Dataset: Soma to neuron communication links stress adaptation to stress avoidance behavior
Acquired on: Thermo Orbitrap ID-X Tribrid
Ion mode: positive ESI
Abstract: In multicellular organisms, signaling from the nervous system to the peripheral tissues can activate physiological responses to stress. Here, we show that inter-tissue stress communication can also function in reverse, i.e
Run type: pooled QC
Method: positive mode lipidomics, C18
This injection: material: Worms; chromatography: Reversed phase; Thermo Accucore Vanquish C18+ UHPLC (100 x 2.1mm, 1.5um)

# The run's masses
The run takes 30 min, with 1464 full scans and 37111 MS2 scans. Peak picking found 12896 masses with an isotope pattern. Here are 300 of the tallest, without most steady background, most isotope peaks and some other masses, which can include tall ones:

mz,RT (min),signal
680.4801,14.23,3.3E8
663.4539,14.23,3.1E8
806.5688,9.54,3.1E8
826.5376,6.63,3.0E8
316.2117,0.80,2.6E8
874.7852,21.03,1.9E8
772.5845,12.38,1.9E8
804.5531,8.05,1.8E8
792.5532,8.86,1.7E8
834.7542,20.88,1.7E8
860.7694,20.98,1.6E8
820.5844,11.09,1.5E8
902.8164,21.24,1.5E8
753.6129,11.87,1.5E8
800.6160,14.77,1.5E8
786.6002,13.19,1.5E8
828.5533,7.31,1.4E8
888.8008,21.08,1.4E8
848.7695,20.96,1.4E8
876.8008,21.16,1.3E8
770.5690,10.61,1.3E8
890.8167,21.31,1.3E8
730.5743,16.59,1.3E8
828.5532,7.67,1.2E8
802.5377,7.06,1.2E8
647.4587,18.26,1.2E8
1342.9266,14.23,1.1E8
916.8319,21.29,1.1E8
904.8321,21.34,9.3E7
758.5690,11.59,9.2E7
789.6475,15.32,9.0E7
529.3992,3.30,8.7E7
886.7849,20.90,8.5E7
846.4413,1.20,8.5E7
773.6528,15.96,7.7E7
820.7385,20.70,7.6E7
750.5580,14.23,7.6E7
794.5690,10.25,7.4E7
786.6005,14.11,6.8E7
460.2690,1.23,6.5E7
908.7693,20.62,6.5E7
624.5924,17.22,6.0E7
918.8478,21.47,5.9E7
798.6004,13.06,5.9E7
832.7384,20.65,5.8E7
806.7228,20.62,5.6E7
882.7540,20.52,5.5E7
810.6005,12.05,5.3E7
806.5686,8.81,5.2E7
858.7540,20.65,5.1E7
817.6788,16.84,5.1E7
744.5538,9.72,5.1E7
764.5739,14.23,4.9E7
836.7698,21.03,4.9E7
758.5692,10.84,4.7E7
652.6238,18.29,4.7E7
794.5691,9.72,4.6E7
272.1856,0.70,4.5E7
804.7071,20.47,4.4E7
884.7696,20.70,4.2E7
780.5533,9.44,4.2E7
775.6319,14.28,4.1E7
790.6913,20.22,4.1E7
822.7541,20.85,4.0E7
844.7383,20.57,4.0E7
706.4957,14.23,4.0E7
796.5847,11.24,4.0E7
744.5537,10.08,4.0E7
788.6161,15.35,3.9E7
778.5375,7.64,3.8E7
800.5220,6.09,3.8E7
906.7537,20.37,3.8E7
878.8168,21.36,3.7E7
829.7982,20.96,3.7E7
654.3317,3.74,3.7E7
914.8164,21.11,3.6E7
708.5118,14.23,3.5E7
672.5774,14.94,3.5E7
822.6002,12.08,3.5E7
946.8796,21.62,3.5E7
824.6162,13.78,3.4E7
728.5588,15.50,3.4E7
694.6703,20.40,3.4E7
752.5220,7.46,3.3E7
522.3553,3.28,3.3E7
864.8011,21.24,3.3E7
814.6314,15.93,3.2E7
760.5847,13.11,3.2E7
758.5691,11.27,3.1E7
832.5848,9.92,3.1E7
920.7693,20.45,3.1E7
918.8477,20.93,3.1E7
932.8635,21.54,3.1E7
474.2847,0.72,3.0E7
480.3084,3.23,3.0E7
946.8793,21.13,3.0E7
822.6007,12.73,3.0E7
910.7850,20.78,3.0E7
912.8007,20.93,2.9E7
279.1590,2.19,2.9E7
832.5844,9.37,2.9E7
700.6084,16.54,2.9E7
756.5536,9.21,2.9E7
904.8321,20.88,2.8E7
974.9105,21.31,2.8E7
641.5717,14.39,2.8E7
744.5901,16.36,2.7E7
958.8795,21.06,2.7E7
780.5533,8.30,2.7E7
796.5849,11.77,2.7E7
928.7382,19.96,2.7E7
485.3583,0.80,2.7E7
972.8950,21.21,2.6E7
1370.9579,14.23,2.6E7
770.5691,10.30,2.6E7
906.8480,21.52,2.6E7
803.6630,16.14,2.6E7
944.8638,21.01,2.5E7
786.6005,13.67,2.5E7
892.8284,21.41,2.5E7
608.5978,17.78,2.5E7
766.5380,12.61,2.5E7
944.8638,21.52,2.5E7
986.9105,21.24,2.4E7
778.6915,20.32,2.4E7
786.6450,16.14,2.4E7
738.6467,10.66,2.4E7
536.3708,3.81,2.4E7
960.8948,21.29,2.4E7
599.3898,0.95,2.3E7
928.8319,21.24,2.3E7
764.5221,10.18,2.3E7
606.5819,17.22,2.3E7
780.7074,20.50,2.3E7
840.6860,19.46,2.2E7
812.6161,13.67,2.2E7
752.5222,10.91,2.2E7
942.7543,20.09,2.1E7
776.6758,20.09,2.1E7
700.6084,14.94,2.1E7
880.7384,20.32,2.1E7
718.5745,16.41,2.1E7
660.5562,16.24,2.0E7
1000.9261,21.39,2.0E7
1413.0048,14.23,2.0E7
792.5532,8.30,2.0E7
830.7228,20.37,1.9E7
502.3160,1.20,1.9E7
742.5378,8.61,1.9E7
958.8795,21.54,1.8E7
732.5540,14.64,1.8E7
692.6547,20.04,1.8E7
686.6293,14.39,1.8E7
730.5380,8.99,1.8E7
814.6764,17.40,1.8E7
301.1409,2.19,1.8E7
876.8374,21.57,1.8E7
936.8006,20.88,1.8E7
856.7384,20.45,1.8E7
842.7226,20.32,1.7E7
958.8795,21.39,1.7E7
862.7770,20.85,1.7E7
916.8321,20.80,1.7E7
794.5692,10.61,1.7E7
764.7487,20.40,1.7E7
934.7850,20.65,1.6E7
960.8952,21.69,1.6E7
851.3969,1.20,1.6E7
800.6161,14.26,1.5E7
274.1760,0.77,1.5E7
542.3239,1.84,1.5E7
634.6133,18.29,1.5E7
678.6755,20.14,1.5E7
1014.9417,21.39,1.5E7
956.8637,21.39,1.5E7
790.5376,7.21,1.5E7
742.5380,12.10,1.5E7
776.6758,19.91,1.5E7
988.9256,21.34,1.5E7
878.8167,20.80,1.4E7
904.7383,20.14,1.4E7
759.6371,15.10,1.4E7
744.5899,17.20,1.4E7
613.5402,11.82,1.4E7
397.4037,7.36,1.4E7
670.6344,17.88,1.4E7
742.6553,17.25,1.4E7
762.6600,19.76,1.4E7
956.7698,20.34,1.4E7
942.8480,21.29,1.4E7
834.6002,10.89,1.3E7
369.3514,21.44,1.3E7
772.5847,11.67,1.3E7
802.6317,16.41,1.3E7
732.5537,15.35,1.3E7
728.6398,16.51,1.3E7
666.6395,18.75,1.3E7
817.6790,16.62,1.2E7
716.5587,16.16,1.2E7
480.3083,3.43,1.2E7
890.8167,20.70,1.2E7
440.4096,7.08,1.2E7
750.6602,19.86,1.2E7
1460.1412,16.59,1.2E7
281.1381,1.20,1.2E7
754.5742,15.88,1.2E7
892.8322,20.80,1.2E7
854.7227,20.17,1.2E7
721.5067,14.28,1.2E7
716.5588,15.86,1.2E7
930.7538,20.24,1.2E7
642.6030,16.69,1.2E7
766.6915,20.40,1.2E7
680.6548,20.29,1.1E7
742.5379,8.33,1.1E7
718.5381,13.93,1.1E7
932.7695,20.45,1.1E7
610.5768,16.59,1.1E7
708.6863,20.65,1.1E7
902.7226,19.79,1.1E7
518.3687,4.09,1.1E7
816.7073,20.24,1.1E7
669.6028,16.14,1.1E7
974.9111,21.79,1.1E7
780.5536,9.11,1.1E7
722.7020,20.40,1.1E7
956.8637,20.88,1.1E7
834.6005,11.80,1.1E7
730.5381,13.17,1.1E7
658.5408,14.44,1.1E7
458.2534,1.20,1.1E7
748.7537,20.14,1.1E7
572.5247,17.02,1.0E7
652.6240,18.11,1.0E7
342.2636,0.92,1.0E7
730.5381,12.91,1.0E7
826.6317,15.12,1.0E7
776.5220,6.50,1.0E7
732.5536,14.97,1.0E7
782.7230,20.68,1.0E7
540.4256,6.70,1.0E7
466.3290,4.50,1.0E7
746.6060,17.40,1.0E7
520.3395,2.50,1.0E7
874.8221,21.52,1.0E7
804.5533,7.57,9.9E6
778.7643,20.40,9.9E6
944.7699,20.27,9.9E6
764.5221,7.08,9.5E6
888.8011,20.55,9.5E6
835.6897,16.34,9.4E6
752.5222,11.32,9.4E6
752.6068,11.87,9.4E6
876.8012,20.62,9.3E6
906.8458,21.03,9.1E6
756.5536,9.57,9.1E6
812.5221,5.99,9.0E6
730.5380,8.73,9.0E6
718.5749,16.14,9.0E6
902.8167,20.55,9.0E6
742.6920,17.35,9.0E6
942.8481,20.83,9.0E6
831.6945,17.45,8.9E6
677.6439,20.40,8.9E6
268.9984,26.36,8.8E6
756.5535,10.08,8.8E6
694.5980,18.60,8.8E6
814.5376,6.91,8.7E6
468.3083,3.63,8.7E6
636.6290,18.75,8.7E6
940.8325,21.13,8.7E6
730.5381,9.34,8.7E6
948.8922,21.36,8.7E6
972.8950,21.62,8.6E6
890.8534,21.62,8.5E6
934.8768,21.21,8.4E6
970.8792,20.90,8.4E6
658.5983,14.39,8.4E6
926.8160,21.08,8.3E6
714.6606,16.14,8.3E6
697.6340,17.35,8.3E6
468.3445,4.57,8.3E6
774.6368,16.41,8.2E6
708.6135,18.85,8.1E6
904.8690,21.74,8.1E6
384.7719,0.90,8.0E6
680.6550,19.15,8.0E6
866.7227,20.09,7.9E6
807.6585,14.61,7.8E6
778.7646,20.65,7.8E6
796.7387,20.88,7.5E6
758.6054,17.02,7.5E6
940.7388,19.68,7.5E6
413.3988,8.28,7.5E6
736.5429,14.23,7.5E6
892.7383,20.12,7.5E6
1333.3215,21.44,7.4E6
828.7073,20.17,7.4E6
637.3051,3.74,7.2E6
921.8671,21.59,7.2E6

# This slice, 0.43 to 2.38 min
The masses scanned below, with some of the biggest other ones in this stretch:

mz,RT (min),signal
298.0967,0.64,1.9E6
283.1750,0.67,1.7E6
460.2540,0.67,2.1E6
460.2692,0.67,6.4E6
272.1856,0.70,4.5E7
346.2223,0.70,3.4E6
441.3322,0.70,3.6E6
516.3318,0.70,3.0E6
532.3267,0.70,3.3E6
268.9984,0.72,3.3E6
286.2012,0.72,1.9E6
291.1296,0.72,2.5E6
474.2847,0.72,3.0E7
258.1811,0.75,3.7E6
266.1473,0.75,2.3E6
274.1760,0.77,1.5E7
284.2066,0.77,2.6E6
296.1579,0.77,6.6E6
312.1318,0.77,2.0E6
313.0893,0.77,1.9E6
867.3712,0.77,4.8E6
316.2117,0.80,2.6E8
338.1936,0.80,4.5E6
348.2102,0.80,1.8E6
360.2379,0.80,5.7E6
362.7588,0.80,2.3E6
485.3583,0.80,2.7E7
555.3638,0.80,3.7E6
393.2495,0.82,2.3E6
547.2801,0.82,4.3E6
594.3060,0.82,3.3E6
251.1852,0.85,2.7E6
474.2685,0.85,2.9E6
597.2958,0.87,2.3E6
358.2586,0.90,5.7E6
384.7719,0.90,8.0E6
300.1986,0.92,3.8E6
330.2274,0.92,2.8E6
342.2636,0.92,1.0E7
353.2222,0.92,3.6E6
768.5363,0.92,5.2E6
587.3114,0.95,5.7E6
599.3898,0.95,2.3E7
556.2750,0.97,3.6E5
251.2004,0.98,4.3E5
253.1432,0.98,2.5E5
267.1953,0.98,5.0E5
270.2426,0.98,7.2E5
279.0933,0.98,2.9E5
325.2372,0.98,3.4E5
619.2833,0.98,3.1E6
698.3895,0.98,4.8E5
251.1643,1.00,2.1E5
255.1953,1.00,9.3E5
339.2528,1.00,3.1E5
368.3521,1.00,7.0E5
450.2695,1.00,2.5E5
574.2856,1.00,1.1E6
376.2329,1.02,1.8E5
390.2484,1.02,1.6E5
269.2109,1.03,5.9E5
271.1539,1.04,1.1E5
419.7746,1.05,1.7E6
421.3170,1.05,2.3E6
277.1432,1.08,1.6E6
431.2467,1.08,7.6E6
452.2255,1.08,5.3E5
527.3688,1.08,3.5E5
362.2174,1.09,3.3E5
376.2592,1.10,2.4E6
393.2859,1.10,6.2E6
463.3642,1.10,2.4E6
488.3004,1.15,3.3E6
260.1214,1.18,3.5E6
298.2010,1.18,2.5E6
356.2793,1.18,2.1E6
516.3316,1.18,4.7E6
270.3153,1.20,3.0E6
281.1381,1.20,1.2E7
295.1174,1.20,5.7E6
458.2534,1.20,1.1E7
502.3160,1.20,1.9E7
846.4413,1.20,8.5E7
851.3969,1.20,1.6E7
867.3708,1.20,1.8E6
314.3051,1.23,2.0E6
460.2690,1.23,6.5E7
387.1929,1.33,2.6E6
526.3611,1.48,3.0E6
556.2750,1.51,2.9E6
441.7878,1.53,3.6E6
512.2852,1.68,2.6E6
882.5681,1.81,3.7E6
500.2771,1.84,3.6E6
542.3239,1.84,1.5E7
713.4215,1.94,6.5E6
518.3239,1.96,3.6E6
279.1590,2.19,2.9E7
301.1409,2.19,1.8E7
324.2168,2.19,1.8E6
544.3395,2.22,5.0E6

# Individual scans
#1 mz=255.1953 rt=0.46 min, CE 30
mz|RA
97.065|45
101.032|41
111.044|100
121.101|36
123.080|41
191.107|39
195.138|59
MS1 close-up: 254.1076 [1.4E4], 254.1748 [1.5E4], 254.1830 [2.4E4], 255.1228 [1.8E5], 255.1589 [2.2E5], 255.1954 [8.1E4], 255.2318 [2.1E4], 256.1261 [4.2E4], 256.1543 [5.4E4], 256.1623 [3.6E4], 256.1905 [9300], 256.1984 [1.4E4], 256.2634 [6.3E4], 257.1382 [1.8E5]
Ion formula C15H27O3+; adduct and structure open. Estimated probability 0.98.
Fragment ions:
  97.065 C6H9O+
  111.044 C6H7O2+
  121.101 C9H13+
  123.080 C8H11O+
  195.138 C12H19O2+ loss of C3H8O

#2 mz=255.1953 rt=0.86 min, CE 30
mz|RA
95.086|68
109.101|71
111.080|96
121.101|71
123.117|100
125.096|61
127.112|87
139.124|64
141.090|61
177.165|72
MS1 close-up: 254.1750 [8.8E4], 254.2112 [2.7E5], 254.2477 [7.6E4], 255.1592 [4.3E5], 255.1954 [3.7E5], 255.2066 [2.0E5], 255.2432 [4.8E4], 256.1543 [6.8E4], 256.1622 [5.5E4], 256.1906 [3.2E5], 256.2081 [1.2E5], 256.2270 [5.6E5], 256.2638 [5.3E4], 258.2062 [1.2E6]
Ion C15H27O3+, likely [M+H]+ of C15H26O3; structure open. Estimated probability 1.00.
Possible structures for C15H26O3 [M+H]+ (probability):
  6-Acetoxydihydrotheaspirane, CC(=O)OC1(C)CCCC(C)(C)C12CCC(C)O2, p=49%
  not listed, p=51%
Fragment ions:
  95.086 C7H11+
  109.101 C8H13+
  111.080 C7H11O+
  121.101 C9H13+
  123.117 C9H15+
  125.096 C8H13O+
  127.112 C8H15O+
  141.090 C8H13O2+

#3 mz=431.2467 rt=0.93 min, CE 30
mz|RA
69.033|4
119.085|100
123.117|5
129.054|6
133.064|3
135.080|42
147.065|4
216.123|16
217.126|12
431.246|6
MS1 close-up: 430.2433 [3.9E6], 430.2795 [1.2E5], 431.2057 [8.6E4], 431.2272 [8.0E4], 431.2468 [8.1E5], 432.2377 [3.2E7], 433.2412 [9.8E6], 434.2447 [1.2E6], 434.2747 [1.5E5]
Likely COC(=O)CCC(=O)OCCN1C(C)(C)CC(OC(=O)CCC(=O)OC)CC1(C)C (C21H35NO8, [M+H]+). The selected precursor is its M+1 isotope peak. Estimated probability 0.71.

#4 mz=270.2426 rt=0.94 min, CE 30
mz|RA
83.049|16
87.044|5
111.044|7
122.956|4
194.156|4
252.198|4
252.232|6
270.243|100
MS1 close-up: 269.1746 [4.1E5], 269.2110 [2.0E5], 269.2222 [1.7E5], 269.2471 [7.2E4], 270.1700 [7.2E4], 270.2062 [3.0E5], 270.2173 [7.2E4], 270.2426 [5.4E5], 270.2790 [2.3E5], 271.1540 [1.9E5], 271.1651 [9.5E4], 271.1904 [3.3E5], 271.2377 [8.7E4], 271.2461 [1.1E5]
Best ion formula, uncertain: C16H32NO2+. Estimated probability 0.73. The spectrum may be mixed.
Fragment ions:
  83.049 C5H7O+
  87.044 C4H7O2+
  111.044 C6H7O2+
  252.232 C16H30NO+ loss of H2O
  270.243 C16H32NO2+ (precursor)

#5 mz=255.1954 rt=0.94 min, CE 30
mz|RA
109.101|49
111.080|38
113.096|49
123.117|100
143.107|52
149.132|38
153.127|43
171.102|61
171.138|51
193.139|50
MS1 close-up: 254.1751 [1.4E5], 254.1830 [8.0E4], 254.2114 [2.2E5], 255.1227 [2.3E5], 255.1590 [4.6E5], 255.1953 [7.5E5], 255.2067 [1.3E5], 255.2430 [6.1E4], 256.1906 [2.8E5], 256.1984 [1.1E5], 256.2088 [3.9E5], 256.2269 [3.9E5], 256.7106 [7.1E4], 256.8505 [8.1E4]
Ion C15H27O3+, likely [M+H]+ of C15H26O3; structure open. Estimated probability 0.74. The spectrum may be mixed.
Fragment ions:
  109.101 C8H13+
  111.080 C7H11O+
  113.096 C7H13O+
  123.117 C9H15+
  143.107 C8H15O2+
  149.132 C11H17+
  153.127 C10H17O+
  171.102 C9H15O3+ loss of C6H12
  171.138 C10H19O2+ loss of C5H8O

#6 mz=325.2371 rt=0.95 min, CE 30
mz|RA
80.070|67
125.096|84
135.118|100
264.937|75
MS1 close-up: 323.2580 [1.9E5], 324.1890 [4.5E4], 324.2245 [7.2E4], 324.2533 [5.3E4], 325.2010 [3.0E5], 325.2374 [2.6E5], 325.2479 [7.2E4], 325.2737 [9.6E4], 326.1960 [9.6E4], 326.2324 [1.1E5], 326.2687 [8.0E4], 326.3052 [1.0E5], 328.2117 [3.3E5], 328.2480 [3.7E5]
Ion formula C19H33O4+; adduct and structure open. This scan alone may not settle the call. The spectrum may be mixed.

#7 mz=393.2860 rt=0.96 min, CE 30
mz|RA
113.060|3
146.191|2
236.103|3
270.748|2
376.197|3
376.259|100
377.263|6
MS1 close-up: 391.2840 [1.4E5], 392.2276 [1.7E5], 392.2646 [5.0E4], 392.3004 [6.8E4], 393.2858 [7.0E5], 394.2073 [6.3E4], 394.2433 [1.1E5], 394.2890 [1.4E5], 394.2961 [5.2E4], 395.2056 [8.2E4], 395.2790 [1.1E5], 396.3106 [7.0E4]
Best ion formula, uncertain: C21H37N4O3+. Estimated probability 0.85.
Fragment ions:
  376.259 C21H34N3O3+ loss of NH3

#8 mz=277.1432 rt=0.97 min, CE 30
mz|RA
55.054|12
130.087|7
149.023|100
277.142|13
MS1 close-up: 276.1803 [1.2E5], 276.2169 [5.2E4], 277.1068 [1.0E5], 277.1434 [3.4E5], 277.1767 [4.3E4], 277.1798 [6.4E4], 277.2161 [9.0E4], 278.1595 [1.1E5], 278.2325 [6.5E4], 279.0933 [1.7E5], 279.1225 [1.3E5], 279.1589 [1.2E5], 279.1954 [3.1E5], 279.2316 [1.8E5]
Ion formula C16H21O4+; adduct and structure open. Estimated probability 0.95. Likely class: Benzene and substituted derivatives.
Possible structures (probability):
  Mono(2-ethyl-5-hydroxyhexyl)phthalate, CCC(CCC(C)O)COC(=O)c1ccccc1C(=O)O as [M+H-H2O]+, p=8%
  CC1(C)CCC(OC(=O)c2ccccc2C(=O)O)CC1 as [M+H]+, p=6%
  2-O-but-2-enyl 1-O-butyl benzene-1,2-dicarboxylate, CC=CCOC(=O)c1ccccc1C(=O)OCCCC as [M+H]+, p=3%
  not listed, p=83%
Fragment ions:
  55.054 C4H7+
  149.023 C8H5O3+
  277.142 C16H21O4+ (precursor)

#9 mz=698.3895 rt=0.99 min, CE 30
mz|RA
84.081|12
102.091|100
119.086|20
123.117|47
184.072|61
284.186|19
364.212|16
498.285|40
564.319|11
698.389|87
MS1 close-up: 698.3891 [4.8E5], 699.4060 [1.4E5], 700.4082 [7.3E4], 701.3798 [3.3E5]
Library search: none. Ranked ion formulas (unconfirmed): C39H56NO10+ 0.69. The first would be C39H55NO10 as [M+H]+. If C39H56NO10+: peaks explained: 498.285 C29H40NO6+, 364.212 C20H30NO5+, 284.186 C15H26NO4+, 123.117 C9H15+, 119.086 C9H11+, 102.091 C5H12NO+, 84.081 C5H10N+.

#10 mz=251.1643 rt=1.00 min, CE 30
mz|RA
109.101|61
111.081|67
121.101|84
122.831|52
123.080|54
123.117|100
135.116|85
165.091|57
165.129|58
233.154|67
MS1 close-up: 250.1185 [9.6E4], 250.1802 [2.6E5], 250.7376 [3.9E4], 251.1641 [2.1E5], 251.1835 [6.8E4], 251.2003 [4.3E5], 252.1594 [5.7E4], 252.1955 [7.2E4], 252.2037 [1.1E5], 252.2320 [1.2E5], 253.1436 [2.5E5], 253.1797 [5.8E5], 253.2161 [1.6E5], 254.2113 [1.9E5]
Ion C15H23O3+, likely [M+H]+ of C15H22O3; structure open. Estimated probability 0.74. The spectrum may be mixed.
Fragment ions:
  109.101 C8H13+
  111.081 C7H11O+
  121.101 C9H13+
  123.080 C8H11O+
  123.117 C9H15+
  135.116 C10H15+
  165.091 C10H13O2+ loss of C5H10O

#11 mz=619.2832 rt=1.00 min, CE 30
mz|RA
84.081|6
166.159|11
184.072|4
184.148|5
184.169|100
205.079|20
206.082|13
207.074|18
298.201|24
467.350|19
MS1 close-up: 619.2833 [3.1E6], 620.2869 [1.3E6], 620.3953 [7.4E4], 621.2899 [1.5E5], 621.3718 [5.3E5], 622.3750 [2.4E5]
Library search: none. Formula: undetermined. Fragments with one fitting formula: 166.159 C11H20N+, 84.081 C5H10N+.

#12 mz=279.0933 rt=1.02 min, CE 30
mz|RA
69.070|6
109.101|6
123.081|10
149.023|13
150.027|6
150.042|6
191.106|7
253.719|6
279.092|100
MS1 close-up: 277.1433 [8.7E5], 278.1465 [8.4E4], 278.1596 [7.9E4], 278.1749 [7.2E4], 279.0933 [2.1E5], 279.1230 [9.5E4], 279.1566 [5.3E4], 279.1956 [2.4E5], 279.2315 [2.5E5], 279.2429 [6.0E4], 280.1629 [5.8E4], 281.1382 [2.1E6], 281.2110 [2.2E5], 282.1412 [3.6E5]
Best ion formula, uncertain: C18H16OP+. This spectrum alone may not be enough to confirm it. The spectrum may be mixed.

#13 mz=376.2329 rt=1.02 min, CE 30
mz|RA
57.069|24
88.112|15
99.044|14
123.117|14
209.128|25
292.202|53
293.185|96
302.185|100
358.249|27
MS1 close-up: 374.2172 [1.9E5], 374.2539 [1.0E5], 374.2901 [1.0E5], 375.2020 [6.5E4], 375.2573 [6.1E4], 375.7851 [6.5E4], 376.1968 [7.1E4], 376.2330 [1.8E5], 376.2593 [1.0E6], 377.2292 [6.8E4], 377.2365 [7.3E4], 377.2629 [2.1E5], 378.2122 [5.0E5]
Best ion formula, uncertain: C18H34NO7+. Another ion of the same compound would help confirm this. The spectrum may be mixed.

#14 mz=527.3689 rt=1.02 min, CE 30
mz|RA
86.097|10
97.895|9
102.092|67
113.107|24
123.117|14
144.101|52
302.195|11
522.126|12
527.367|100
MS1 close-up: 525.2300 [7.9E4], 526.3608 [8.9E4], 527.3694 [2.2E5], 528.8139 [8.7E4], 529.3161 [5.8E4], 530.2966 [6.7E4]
Best ion formula, uncertain: C28H51N2O7+. Estimated probability 0.78.
Fragment ions:
  86.097 C5H12N+
  102.092 C5H12NO+
  113.107 C6H13N2+
  123.117 C9H15+
  144.101 C7H14NO2+
  302.195 C15H28NO5+
  527.367 C28H51N2O7+ (precursor)

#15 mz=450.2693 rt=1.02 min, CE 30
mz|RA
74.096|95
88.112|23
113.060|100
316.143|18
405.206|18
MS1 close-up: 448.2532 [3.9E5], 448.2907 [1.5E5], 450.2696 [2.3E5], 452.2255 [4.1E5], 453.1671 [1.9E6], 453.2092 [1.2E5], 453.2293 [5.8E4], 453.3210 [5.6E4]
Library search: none. Ranked ion formulas (unconfirmed): C21H40NO9+ 0.53. Fragments with one fitting formula: 113.060 C6H9O2+, 88.112 C5H14N+, 74.096 C4H12N+.

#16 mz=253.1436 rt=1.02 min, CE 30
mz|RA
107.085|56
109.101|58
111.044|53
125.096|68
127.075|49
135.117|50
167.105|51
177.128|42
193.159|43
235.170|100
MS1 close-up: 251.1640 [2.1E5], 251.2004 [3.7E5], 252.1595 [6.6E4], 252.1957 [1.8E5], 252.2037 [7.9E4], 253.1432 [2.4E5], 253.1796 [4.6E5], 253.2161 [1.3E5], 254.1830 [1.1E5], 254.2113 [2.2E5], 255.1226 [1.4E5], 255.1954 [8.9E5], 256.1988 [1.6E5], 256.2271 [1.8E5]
Best ion formula, uncertain: C14H21O4+. This scan alone may not settle the call. Estimated probability 0.79. The spectrum may be mixed.
Fragment ions:
  107.085 C8H11+
  109.101 C8H13+
  111.044 C6H7O2+
  125.096 C8H13O+
  127.075 C7H11O2+
  135.117 C10H15+

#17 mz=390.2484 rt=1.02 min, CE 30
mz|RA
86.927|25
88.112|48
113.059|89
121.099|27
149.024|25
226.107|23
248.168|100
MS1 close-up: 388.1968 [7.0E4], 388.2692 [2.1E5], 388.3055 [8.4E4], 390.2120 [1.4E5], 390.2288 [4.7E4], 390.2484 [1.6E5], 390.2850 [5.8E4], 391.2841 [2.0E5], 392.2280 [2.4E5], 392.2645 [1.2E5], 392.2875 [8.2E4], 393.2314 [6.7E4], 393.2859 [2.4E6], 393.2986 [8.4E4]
Best ion formula, uncertain: C19H36NO7+. This scan alone may not settle the call. The spectrum may be mixed.

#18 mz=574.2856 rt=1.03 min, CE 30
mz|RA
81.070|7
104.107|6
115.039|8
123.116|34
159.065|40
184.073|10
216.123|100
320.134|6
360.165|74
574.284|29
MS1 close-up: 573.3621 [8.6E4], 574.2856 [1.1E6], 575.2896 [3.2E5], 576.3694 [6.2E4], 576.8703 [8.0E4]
Best ion formula, uncertain: C27H44NO12+. Estimated probability 0.78.
Fragment ions:
  81.070 C6H9+
  104.107 C5H14NO+
  115.039 C5H7O3+
  123.116 C9H15+
  159.065 C7H11O4+
  216.123 C10H18NO4+
  320.134 C13H22NO8+
  360.165 C16H26NO8+
  574.284 C27H44NO12+ (precursor)

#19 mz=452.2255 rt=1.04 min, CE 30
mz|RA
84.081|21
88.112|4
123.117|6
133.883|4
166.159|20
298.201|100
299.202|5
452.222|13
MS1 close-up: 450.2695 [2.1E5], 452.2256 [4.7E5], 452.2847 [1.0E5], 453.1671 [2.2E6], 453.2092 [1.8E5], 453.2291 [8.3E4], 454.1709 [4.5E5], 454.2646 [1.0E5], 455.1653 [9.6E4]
[M+Na]+ of C21H35NO8; best candidate, uncertain: COC(=O)CCC(=O)OCCN1C(C)(C)CC(OC(=O)CCC(=O)OC)CC1(C)C. Estimated probability 0.52.
Possible structures for C21H35NO8 [M+Na]+ (probability):
  COC(=O)CCC(=O)OCCN1C(C)(C)CC(OC(=O)CCC(=O)OC)CC1(C)C, p=52%
  not listed, p=48%
Fragment ions:
  84.081 C5H10N+
  88.112 C5H14N+
  123.117 C9H15+
  166.159 C11H20N+
  298.201 C16H28NO4+
  452.222 C21H35NNaO8+ (precursor)

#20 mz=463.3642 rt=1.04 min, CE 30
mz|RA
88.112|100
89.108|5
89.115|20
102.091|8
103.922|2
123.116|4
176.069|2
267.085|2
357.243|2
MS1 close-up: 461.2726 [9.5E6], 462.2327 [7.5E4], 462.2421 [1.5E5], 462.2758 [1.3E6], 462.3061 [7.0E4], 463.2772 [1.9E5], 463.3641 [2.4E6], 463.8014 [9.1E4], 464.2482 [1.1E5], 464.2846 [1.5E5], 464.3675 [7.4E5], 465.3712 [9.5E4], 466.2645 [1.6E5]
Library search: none. Ranked ion formulas (unconfirmed): C26H47N4O3+ 0.65. The first would be C26H46N4O3 as [M+H]+. If C26H47N4O3+: fragment formulas: 102.091 C5H12NO+, 89.108 C4H13N2+, 88.112 C5H14N+.

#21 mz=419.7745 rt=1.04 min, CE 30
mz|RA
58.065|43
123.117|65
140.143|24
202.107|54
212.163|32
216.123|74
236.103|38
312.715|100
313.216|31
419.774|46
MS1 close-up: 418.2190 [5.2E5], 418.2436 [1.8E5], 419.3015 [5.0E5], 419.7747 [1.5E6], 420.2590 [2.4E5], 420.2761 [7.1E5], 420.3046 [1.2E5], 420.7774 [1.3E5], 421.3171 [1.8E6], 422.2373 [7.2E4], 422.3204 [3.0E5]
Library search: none. Formula: undetermined. Fragments with one fitting formula: 140.143 C9H18N+, 123.117 C9H15+, 58.065 C3H8N+. The spectrum may be mixed.

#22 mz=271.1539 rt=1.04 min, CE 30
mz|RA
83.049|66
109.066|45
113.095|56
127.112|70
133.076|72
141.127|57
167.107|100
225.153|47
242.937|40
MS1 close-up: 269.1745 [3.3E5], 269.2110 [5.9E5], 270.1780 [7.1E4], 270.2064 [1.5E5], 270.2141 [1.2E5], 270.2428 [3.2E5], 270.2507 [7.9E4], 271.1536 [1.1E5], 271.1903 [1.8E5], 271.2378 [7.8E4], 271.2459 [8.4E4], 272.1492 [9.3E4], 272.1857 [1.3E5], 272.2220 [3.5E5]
Best ion formula, uncertain: C14H23O5+. Estimated probability 0.51. The spectrum may be mixed.
Fragment ions:
  83.049 C5H7O+
  113.095 C7H13O+
  127.112 C8H15O+
  141.127 C9H17O+
  167.107 C10H15O2+

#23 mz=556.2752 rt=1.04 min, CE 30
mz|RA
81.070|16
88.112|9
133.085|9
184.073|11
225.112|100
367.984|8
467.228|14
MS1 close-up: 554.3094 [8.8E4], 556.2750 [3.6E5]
Ion C27H42NO11+, likely [M+NH4]+ of C27H38O11; structure open. Estimated probability 0.82. Likely class: Carboxylic acids and derivatives.
Possible structures for C27H38O11 [M+NH4]+ (probability):
  C=CC(=O)OCC(CC)(COCCC(=O)OCC(CC)(COC(=O)C=C)COC(=O)C=C)COC(=O)C=C, p=46%
  C=CC(=O)OCCC(=O)OCC(CC)(COCC(CC)(COC(=O)C=C)COC(=O)C=C)COC(=O)C=C (in silico), p=4%
  not listed, p=50%
Fragment ions:
  81.070 C6H9+
  133.085 C6H13O3+
  225.112 C12H17O4+
  467.228 C24H35O9+ loss of C3H7NO2

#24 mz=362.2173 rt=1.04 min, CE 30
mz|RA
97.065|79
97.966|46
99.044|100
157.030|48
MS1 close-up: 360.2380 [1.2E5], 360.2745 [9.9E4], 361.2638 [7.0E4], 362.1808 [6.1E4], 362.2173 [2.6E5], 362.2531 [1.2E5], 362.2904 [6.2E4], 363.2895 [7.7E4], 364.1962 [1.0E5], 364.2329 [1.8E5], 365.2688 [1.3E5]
Best ion formula, uncertain: C17H32NO7+. Estimated probability 0.87.
Possible structures for C17H28O7 [M+NH4]+ (probability):
  [6-oxo-6-(2-prop-2-enoyloxyethoxy)hexyl] 6-hydroxyhexanoate, C=CC(=O)OCCOC(=O)CCCCCOC(=O)CCCCCO, p=34%
  not listed, p=66%
Fragment ions:
  97.065 C6H9O+
  99.044 C5H7O2+

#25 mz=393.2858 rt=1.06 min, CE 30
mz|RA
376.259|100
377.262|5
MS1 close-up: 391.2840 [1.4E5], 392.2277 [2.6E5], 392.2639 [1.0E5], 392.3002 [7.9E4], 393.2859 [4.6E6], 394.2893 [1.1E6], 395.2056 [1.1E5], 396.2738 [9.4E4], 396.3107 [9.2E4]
Ion formula C21H37N4O3+; adduct and structure open. Estimated probability 0.97.
Fragment ions:
  376.259 C21H34N3O3+ loss of NH3

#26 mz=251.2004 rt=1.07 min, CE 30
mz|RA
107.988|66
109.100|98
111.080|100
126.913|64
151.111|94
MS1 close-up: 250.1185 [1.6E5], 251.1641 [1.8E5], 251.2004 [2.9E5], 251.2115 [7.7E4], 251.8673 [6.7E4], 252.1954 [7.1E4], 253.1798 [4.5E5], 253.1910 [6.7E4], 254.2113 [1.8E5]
Ion formula C16H27O2+; adduct and structure open. Estimated probability 0.94.
Possible structures for C16H26O2 [M+H]+ (probability):
  CC1=C2CC(C(C)(C)CO)CCC2(C)CCC1=O, p=9%
  4-(2-cyclopentylethyl)-3-(cyclopentylmethyl)oxetan-2-one, O=C1OC(CCC2CCCC2)C1CC1CCCC1, p=6%
  not listed, p=85%
Fragment ions:
  109.100 C8H13+
  111.080 C7H11O+
  151.111 C10H15O+

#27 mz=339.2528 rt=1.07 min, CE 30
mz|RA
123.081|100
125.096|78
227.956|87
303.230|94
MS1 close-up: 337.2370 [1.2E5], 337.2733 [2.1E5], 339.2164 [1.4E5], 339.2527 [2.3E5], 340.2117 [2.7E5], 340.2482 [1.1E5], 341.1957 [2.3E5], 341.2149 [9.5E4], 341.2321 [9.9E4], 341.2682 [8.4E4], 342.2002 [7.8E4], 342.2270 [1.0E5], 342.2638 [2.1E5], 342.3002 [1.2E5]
Ion formula C20H35O4+; adduct and structure open. Estimated probability 0.99.
Possible structures for C20H34O4 [M+H]+ (probability):
  CC(C)=CCC(=O)C(C)CCCC1(C)OCC2(CCO)CCC1O2, p=26%
  C=C1CCC(C(C)C)C=CC(C)(O)CC(O)C(O)C2(C)CCC1O2, p=8%
  not listed, p=66%
Fragment ions:
  123.081 C8H11O+
  125.096 C8H13O+
  303.230 C20H31O2+ loss of 2 H2O

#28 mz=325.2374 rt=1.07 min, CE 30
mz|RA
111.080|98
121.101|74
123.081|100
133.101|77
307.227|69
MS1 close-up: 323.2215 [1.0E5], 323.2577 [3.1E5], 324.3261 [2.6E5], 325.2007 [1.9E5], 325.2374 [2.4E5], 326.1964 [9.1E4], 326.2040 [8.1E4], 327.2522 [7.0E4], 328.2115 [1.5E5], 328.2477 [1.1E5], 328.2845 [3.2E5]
Ion formula C19H33O4+; adduct and structure open. Estimated probability 0.98.
Fragment ions:
  111.080 C7H11O+
  121.101 C9H13+
  123.081 C8H11O+
  133.101 C10H13+

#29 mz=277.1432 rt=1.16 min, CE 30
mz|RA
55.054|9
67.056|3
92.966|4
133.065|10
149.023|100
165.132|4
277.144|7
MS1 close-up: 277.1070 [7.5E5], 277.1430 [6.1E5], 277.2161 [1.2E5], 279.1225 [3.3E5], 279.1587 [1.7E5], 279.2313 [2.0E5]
Ion formula C16H21O4+; adduct and structure open. Estimated probability 0.97.
Fragment ions:
  55.054 C4H7+
  133.065 C9H9O+
  149.023 C8H5O3+
  277.144 C16H21O4+ (precursor)

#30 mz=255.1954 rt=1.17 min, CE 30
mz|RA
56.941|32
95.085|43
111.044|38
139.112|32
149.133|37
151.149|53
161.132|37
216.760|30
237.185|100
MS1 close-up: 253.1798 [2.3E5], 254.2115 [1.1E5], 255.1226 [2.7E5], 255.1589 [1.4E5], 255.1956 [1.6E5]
Ion formula C15H27O3+; adduct and structure open. Estimated probability 0.93.
Fragment ions:
  95.085 C7H11+
  111.044 C6H7O2+
  139.112 C9H15O+
  149.133 C11H17+
  161.132 C12H17+
  237.185 C15H25O2+ loss of H2O

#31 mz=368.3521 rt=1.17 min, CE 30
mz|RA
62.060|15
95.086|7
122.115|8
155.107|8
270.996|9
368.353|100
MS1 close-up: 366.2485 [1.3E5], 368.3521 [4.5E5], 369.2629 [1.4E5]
Fragments are those of a N-acylethanolamine. Mass fits NAE 21:1, C23H45NO2, as [M+H]+.
Fragment ions:
  62.060 C2H8NO+
  95.086 C7H11+
  368.353 C23H46NO2+ (precursor)

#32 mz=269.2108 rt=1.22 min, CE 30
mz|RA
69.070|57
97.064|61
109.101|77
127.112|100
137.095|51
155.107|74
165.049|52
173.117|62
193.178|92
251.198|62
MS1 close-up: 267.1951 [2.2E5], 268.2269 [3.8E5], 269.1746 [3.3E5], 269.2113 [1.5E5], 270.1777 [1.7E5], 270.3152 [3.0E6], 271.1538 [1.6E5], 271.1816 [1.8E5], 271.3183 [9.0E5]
Ion formula C16H29O3+; adduct and structure open. Estimated probability 0.98.
Fragment ions:
  69.070 C5H9+
  97.064 C6H9O+
  109.101 C8H13+
  127.112 C8H15O+
  137.095 C9H13O+
  155.107 C9H15O2+
  173.117 C9H17O3+ loss of C7H12

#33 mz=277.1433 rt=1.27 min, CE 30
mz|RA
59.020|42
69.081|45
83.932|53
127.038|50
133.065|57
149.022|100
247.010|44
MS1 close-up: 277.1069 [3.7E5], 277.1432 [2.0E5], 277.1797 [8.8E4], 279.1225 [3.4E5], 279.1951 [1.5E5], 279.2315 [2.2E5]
Best ion formula, uncertain: C16H21O4+. Estimated probability 0.65. The spectrum may be mixed.
Fragment ions:
  127.038 C6H7O3+
  133.065 C9H9O+
  149.022 C8H5O3+

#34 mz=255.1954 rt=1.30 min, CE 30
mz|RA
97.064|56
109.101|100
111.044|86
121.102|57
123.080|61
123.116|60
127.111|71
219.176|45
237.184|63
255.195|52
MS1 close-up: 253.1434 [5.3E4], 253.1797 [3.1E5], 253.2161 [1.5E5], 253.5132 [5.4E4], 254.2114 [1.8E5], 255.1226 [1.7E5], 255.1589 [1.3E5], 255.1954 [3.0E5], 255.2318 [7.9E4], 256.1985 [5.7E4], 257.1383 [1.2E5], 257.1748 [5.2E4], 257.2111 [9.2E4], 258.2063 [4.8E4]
Ion C15H27O3+, likely [M+H]+ of C15H26O3; structure open. Estimated probability 0.80. The spectrum may be mixed.
Fragment ions:
  97.064 C6H9O+
  109.101 C8H13+
  111.044 C6H7O2+
  121.102 C9H13+
  123.080 C8H11O+
  123.116 C9H15+
  127.111 C8H15O+
  237.184 C15H25O2+ loss of H2O
  255.195 C15H27O3+ (precursor)

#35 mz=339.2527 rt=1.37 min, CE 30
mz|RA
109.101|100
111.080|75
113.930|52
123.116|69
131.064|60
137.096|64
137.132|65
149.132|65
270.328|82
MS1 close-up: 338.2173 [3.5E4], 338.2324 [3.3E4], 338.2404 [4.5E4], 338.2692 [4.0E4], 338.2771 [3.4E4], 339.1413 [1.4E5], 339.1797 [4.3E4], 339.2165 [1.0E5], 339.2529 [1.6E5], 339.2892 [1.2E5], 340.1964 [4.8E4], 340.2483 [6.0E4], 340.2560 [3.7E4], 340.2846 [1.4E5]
Best ion formula, uncertain: C20H35O4+. Estimated probability 0.81. The spectrum may be mixed.
Possible structures for C20H34O4 [M+H]+ (probability):
  CC1CCC2C(C)(C)C(O)CCC2(C)C12CCC(C)(CC(=O)O)O2, p=10%
  CC1=CCCOC(=O)CC(O)C(C)(C)C(=O)C(C)CC(C)CCC1, p=4%
  not listed, p=86%
Fragment ions:
  109.101 C8H13+
  111.080 C7H11O+
  123.116 C9H15+
  137.096 C9H13O+
  137.132 C10H17+
  149.132 C11H17+

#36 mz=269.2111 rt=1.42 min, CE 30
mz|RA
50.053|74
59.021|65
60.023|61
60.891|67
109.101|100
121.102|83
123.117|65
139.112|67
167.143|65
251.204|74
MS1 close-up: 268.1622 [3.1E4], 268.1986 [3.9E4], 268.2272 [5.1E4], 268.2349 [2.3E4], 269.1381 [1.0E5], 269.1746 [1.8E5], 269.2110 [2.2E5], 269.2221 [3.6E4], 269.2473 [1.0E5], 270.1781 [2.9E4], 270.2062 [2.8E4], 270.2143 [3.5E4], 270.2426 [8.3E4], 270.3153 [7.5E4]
Best ion formula, uncertain: C16H29O3+. The spectrum may be mixed.

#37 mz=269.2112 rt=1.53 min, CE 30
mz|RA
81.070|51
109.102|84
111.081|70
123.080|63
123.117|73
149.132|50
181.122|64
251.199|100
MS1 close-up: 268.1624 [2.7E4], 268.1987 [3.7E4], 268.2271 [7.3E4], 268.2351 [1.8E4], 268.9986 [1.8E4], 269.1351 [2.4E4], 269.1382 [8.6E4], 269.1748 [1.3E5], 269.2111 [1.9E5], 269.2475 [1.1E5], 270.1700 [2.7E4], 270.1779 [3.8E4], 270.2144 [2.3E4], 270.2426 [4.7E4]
Ion formula C16H29O3+; adduct and structure open. Estimated probability 0.90.
Fragment ions:
  81.070 C6H9+
  109.102 C8H13+
  111.081 C7H11O+
  123.080 C8H11O+
  123.117 C9H15+
  149.132 C11H17+
  181.122 C11H17O2+ loss of C5H12O
  251.199 C16H27O2+ loss of H2O

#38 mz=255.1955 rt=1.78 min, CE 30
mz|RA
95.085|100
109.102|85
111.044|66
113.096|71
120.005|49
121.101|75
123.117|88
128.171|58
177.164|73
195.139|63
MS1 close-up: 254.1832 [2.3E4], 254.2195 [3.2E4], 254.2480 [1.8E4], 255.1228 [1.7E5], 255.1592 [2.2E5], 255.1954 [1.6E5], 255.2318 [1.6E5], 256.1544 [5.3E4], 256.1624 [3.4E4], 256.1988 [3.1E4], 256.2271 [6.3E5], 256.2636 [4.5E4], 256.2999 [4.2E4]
Likely 6-Acetoxydihydrotheaspirane, CC(=O)OC1(C)CCCC(C)(C)C12CCC(C)O2 (C15H26O3, [M+H]+). Estimated probability 0.81. Likely class: Tetrahydrofurans. The spectrum may be mixed.
Possible structures for C15H26O3 [M+H]+ (probability):
  6-Acetoxydihydrotheaspirane, CC(=O)OC1(C)CCCC(C)(C)C12CCC(C)O2, p=81%
  not listed, p=19%
Fragment ions:
  95.085 C7H11+
  109.102 C8H13+
  111.044 C6H7O2+
  113.096 C7H13O+
  121.101 C9H13+
  123.117 C9H15+
  177.164 C13H21+ loss of C2H6O3
  195.139 C12H19O2+ loss of C3H8O

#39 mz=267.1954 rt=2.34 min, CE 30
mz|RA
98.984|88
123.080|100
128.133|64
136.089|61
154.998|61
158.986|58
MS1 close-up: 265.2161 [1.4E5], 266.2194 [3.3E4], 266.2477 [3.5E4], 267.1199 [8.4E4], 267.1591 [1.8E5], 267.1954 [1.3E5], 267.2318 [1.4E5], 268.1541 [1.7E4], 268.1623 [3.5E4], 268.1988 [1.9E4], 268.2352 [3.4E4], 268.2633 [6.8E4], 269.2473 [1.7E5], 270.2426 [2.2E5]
Best ion formula, uncertain: C16H27O3+. This scan alone may not settle the call. The spectrum may be mixed.

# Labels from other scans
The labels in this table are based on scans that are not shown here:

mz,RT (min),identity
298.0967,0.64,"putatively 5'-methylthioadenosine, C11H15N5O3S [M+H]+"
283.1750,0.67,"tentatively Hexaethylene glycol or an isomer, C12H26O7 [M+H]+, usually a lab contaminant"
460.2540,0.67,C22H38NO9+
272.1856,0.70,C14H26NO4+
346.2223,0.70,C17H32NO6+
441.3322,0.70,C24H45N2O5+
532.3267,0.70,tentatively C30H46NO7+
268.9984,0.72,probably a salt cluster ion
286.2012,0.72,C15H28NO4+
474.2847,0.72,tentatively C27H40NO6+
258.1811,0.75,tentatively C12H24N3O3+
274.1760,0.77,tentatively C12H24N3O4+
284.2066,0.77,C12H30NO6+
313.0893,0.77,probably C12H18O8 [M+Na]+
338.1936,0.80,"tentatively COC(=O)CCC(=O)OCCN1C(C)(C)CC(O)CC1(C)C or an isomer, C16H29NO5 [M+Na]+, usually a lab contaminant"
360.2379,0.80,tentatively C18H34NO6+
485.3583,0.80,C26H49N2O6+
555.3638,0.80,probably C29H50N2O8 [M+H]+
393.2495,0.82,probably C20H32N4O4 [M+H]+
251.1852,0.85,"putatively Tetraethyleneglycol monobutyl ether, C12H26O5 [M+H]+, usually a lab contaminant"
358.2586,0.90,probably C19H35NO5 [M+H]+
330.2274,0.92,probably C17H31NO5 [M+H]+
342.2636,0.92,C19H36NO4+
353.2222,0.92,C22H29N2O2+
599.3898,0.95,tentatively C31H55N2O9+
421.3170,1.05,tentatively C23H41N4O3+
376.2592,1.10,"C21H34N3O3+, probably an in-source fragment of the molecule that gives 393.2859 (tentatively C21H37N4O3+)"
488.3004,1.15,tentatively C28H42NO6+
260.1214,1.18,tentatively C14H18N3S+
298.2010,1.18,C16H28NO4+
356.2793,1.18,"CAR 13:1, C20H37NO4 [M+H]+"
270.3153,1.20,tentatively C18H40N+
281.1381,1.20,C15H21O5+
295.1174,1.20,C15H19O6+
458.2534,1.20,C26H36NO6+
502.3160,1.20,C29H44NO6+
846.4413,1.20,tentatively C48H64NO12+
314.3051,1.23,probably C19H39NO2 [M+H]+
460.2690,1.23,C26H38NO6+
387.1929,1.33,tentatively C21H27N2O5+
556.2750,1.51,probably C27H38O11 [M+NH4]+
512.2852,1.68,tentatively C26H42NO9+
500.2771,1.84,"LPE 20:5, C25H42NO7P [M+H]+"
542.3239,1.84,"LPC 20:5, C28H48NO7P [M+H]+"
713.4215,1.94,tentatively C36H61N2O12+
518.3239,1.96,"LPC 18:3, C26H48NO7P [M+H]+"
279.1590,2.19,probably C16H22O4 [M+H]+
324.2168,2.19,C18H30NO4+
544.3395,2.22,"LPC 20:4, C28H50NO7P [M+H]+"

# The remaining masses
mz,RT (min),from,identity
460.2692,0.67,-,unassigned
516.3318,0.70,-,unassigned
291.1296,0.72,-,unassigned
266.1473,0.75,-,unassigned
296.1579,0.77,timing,probably [M+Na]+ of the molecule that gives 274.1760 (tentatively C12H23N3O4)
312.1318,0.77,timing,probably [M+K]+ of the molecule that gives 274.1760 (tentatively C12H23N3O4)
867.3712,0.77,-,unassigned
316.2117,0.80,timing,"probably [M+H]+ of the molecule that gives 338.1936 (tentatively COC(=O)CCC(=O)OCCN1C(C)(C)CC(O)CC1(C)C or an isomer), usually a lab contaminant"
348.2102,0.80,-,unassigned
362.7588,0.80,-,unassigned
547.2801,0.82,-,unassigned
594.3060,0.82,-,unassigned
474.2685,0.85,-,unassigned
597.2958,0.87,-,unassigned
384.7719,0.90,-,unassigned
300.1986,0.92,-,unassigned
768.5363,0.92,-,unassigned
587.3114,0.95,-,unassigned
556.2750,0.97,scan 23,probably C27H38O11 [M+NH4]+
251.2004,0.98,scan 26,C16H27O2+
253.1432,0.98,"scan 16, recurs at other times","tentatively C14H21O4+ (the spectrum may be mixed) (perhaps background, or a peak's tail)"
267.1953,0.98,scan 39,tentatively C16H27O3+ (the spectrum may be mixed)
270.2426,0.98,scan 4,tentatively C16H32NO2+ (the spectrum may be mixed)
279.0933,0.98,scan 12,tentatively C18H16OP+ (the spectrum may be mixed)
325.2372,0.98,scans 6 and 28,probably C19H33O4+ (the spectrum may be mixed)
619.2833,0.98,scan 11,unassigned
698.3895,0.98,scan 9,unassigned
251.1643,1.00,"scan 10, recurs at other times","probably C15H22O3 [M+H]+ (the spectrum may be mixed) (perhaps background, or a peak's tail)"
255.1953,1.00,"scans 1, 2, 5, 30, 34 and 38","likely 6-Acetoxydihydrotheaspirane, C15H26O3 [M+H]+ (the spectrum may be mixed)"
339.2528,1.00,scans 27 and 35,C20H35O4+
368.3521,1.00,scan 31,"NAE 21:1, C23H45NO2 [M+H]+"
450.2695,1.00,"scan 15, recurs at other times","unassigned (perhaps background, or a peak's tail)"
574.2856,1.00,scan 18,tentatively C27H44NO12+
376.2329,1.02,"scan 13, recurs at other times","tentatively C18H34NO7+ (the spectrum may be mixed) (perhaps background, or a peak's tail)"
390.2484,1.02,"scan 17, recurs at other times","tentatively C19H36NO7+ (the spectrum may be mixed) (perhaps background, or a peak's tail)"
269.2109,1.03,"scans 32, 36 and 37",C16H29O3+
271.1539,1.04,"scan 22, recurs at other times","tentatively C14H23O5+ (the spectrum may be mixed) (perhaps background, or a peak's tail)"
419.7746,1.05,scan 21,unassigned
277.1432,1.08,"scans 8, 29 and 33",C16H21O4+
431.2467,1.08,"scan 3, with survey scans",probably an isotope peak of 430.2432
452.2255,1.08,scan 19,"tentatively COC(=O)CCC(=O)OCCN1C(C)(C)CC(OC(=O)CCC(=O)OC)CC1(C)C, C21H35NO8 [M+Na]+, usually a lab contaminant"
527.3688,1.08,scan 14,tentatively C28H51N2O7+
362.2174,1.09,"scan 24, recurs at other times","tentatively C17H32NO7+ (perhaps background, or a peak's tail)"
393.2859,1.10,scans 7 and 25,tentatively C21H37N4O3+
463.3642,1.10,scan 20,unassigned
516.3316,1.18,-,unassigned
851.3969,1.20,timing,probably [M+Na]+ of the molecule that gives 846.4413 (tentatively C48H60O12)
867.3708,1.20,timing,probably [M+K]+ of the molecule that gives 846.4413 (tentatively C48H60O12)
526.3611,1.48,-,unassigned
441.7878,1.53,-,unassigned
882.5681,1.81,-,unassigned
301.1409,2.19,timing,probably [M+Na]+ of the molecule that gives 279.1590 (C16H22O4)

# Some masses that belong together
- At 0.77 min, 3 masses probably come from one molecule, C12H23N3O4: 274.1760 [M+H]+, 296.1579 [M+Na]+ and 312.1318 [M+K]+.
- At 0.80 min, 2 masses probably come from one molecule, tentatively COC(=O)CCC(=O)OCCN1C(C)(C)CC(O)CC1(C)C or an isomer (C16H29NO5), usually a lab contaminant: 338.1936 [M+Na]+ and 316.2117 [M+H]+.
- At 1.20 min, 3 masses probably come from one molecule, C48H60O12: 846.4413 [M+NH4]+, 851.3969 [M+Na]+ and 867.3708 [M+K]+.
- At 2.19 min, 2 masses probably come from one molecule, C16H22O4: 279.1590 [M+H]+ and 301.1409 [M+Na]+.